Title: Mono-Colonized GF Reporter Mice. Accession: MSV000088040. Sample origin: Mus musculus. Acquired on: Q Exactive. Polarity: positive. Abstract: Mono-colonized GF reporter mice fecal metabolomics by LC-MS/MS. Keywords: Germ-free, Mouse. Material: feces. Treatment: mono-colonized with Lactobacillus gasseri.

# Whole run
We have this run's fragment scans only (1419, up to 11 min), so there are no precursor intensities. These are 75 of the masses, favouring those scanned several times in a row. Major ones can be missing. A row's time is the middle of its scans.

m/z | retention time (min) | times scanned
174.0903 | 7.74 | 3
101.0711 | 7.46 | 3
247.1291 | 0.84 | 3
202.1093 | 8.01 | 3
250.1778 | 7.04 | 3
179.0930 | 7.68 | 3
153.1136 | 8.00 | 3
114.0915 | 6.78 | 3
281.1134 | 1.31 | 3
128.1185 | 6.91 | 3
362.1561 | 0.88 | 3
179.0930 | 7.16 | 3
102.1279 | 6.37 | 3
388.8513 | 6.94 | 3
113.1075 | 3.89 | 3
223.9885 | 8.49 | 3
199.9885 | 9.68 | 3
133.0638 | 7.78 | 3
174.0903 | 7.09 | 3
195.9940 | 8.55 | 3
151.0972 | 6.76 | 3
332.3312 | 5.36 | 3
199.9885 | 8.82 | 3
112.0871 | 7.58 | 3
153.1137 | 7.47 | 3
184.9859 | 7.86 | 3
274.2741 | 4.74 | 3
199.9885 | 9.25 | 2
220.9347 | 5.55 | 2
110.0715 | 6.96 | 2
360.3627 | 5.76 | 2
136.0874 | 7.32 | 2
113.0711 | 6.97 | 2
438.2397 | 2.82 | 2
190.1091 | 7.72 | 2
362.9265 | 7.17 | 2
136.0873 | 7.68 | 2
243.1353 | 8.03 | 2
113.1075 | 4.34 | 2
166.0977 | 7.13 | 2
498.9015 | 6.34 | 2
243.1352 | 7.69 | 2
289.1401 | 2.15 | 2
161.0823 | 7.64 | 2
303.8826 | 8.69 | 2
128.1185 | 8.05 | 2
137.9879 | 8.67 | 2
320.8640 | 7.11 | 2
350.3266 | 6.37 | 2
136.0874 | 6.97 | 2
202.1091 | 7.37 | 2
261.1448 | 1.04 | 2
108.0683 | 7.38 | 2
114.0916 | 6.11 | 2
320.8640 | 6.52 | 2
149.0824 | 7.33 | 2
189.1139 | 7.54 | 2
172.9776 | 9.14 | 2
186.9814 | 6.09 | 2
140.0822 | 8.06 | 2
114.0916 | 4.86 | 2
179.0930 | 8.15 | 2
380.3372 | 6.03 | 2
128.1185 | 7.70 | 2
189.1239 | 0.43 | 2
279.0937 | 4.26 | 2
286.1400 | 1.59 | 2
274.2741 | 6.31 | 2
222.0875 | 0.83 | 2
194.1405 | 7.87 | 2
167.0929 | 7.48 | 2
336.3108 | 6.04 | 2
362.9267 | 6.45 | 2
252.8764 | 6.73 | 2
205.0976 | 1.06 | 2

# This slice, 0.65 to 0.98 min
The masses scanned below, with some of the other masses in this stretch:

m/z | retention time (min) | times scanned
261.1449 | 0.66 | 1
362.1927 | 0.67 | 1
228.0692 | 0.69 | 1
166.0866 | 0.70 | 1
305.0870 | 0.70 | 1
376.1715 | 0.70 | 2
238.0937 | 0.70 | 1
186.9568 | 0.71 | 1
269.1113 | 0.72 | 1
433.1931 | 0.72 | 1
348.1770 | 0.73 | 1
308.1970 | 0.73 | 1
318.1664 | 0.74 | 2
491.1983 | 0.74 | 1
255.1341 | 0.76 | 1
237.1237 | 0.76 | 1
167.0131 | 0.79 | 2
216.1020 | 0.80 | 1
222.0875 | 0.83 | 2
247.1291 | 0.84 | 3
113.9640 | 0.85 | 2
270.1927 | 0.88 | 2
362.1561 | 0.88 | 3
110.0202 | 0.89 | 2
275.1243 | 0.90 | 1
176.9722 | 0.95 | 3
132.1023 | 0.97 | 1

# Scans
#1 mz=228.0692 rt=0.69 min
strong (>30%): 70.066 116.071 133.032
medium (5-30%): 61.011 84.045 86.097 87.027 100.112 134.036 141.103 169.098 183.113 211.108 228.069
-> Best ion formula, uncertain: C10H14NO3S+. This ion alone may not settle the call.
Peaks: 228.069 precursor | 133.032 C5H9O2S+ loss of C5H5NO | 116.071 C5H10NO2+ | 87.027 C4H7S+ | 84.045 C4H6NO+ | 70.066 C4H8N+ | 61.011 C2H5S+

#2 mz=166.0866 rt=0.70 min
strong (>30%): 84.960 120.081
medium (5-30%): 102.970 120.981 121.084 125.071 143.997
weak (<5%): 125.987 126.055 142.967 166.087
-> Composition C9H12NO2+; not identified further. Much of the strong signal is not assigned to this ion.

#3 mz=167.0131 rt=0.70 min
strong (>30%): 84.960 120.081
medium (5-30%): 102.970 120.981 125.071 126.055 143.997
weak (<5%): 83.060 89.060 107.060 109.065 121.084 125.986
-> Reads as calcium adduct ion (CaC5H7N2O2+).

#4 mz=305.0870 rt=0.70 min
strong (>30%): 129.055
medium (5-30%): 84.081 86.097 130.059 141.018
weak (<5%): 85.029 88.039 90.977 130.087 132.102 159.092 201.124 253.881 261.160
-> Likely formula C12H16O9 ([M+H]+, ion C12H17O9+).
Chance of each structure for C12H16O9 [M+H]+: 13% CC1=C(OC2OC(C(=O)O)C(O)C(O)C2O)C(=O)C(C)O1 (in silico) | 87% none of these
Peaks: 141.018 C6H5O4+ | 129.055 C6H9O3+

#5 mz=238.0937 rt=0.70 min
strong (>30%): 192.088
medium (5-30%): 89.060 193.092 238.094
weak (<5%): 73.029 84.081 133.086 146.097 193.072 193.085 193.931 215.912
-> Best ion formula, uncertain: C9H12N5O3+.
Chance of each structure for C9H11N5O3 [M+H]+: 33% Sepiapterin, CC(O)C(=O)C1=Nc2c([nH]c(N)nc2=O)NC1 | 67% none of these
Peaks: 238.094 precursor | 192.088 C8H10N5O+ loss of CH2O2 | 89.060 C4H9O2+

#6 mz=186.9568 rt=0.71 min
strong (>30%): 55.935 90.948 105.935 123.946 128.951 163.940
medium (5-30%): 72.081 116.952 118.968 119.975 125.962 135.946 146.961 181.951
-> Reads as inorganic or metal-containing ion.

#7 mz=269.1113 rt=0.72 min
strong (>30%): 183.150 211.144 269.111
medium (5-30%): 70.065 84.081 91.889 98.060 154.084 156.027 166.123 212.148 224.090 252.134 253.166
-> Likely formula C10H18N2O5 ([M+Na]+, ion C10H18N2NaO5+). Much of the strong signal is not assigned to this ion.

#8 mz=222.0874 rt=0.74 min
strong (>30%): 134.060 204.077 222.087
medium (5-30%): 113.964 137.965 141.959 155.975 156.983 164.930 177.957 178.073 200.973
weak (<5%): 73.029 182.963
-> Best ion formula, uncertain: C10H12N3O3+. The call may need more than this one scan.
Chance of each structure for C10H11N3O3 [M+H]+: 12% phorbatopsin B, NC1=NC(=O)C(C(O)c2ccc(O)cc2)N1 | 88% none of these
Peaks: 222.087 precursor | 204.077 C10H10N3O2+ loss of H2O | 134.060 C8H8NO+ loss of C2H4N2O2 | 73.029 C3H5O2+

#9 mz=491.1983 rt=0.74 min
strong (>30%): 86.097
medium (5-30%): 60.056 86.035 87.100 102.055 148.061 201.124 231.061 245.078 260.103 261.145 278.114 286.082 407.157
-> Likely formula C19H30N4O11 ([M+H]+, ion C19H31N4O11+).
Chance of each structure for C19H30N4O11 [M+H]+: 14% CC(C)CC(NC(=O)C(CC(=O)O)NC(=O)C(N)CC(=O)O)C(=O)NC(CCC(=O)O)C(=O)O (in silico) | 86% none of these
Peaks: 278.114 C13H16N3O4+ | 261.145 C11H21N2O5+ | 260.103 C13H14N3O3+ | 245.078 C9H13N2O6+ | 231.061 C8H11N2O6+ | 201.124 C9H17N2O3+ | 148.061 C5H10NO4+ | 102.055 C4H8NO2+ | 86.097 C5H12N+

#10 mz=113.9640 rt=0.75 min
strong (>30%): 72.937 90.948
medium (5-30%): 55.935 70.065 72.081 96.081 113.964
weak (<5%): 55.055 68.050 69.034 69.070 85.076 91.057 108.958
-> Reads as iron adduct ion (FeC2H4NO+). This scan alone may not settle the call.

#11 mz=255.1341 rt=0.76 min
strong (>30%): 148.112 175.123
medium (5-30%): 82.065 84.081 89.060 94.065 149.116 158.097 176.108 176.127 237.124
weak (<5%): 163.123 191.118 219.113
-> [M+H]+ of C12H18N2O4; best candidate, uncertain: pyrraline, NC(CCCCn1c(C=O)ccc1CO)C(=O)O. Likely class: Carboxylic acids and derivatives.
Chance of each structure for C12H18N2O4 [M+H]+: 69% pyrraline, NC(CCCCn1c(C=O)ccc1CO)C(=O)O | 4% NC(CCCCc1cc(CO)[nH]c1C=O)C(=O)O | 27% none of these
Peaks: 237.124 C12H17N2O3+ loss of H2O | 219.113 C12H15N2O2+ loss of 2 H2O | 176.108 C11H14NO+ loss of CH5NO3 | 175.123 C11H15N2+ loss of CH4O4 | 163.123 C10H15N2+ loss of C2H4O4 | 158.097 C11H12N+ | 148.112 C10H14N+ | 94.065 C6H8N+ | 89.060 C4H9O2+ | 84.081 C5H10N+ | 82.065 C5H8N+

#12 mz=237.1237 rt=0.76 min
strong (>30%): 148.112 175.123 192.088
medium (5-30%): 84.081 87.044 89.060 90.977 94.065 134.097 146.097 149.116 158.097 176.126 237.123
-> Comes out with scan 11, and together they fit one molecule, C12H18N2O4, as [M+H]+ there and [M+H-H2O]+ here. The ion is then C12H17N2O3+.
Chance of each structure for C12H18N2O4 [M+H-H2O]+: 23% pyrraline, NC(CCCCn1c(C=O)ccc1CO)C(=O)O | 77% none of these
Peaks: 237.123 precursor | 175.123 C11H15N2+ loss of CH2O3 | 158.097 C11H12N+ loss of CH5NO3 | 148.112 C10H14N+ loss of C2H3NO3 | 146.097 C10H12N+ loss of C2H5NO3 | 134.097 C9H12N+ | 94.065 C6H8N+ | 87.044 C4H7O2+ | 84.081 C5H10N+

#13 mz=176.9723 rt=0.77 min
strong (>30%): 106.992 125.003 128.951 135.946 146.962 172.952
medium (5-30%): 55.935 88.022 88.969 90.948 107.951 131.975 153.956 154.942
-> Reads as inorganic or metal-containing ion.

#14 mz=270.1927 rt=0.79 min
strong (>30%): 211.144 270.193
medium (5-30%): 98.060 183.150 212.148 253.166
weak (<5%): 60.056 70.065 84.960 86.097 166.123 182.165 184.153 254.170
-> [M+H]+ of C12H23N5O2; a weak lead is cyclo(L-Leu-Arg), CC(C)CC1NC(=O)C(CCCNC(=N)N)NC1=O or something close to it. Likely class: Carboxylic acids and derivatives.
Chance of each structure for C12H23N5O2 [M+H]+: 36% cyclo(L-Leu-Arg), CC(C)CC1NC(=O)C(CCCNC(=N)N)NC1=O | 8% CCC(C)C1NC(=O)C(CCCNC(=N)N)NC1=O (in silico) | 56% none of these
Peaks: 270.193 precursor | 253.166 C12H21N4O2+ loss of NH3 | 211.144 C11H19N2O2+ loss of CH5N3 | 183.150 C10H19N2O+ loss of C2H5N3O | 182.165 C10H20N3+ loss of C2H4N2O2 | 98.060 C5H8NO+

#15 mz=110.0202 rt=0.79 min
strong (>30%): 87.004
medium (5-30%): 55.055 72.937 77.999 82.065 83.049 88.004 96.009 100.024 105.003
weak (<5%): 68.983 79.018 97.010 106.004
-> Reads as inorganic or metal-containing ion.

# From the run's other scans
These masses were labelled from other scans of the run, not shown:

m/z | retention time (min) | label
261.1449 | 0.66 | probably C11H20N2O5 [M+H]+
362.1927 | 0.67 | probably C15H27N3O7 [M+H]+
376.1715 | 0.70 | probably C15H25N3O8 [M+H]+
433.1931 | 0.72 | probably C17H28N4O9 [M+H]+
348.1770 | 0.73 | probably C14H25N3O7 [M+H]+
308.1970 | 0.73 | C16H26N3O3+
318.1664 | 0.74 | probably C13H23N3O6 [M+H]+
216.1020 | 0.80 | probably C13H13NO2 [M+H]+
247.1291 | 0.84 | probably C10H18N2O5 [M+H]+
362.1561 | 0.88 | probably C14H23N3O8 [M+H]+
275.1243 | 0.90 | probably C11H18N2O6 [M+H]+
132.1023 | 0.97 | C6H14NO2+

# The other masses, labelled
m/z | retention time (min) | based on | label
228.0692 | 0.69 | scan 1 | tentatively C10H14NO3S+
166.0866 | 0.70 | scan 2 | probably C9H12NO2+ (the spectrum may be mixed)
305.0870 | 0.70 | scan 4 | probably C12H16O9 [M+H]+
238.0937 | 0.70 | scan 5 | tentatively C9H12N5O3+
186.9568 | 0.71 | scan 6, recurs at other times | probably an inorganic or metal-containing ion (perhaps background, or a peak's tail)
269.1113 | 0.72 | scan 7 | probably C10H18N2O5 [M+Na]+ (the spectrum may be mixed)
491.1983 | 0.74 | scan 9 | probably C19H30N4O11 [M+H]+
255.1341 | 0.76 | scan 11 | tentatively pyrraline, C12H18N2O4 [M+H]+
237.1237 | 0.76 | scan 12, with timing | probably [M+H-H2O]+ of the molecule that gives 255.1341 (tentatively pyrraline)
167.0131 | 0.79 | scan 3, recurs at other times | probably a calcium adduct ion (perhaps background, or a peak's tail)
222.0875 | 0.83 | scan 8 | tentatively C10H12N3O3+
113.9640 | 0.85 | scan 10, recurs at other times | probably an iron adduct ion (perhaps background, or a peak's tail)
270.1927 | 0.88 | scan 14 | tentatively cyclo(L-Leu-Arg) or an isomer, C12H23N5O2 [M+H]+
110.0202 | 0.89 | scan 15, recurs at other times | probably an inorganic or metal-containing ion (perhaps background, or a peak's tail)
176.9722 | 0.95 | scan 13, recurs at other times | probably an inorganic or metal-containing ion (perhaps background, or a peak's tail)

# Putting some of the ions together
- At 0.76 min, 2 masses probably come from one molecule, tentatively pyrraline (C12H18N2O4): 255.1341 [M+H]+ and 237.1237 [M+H-H2O]+.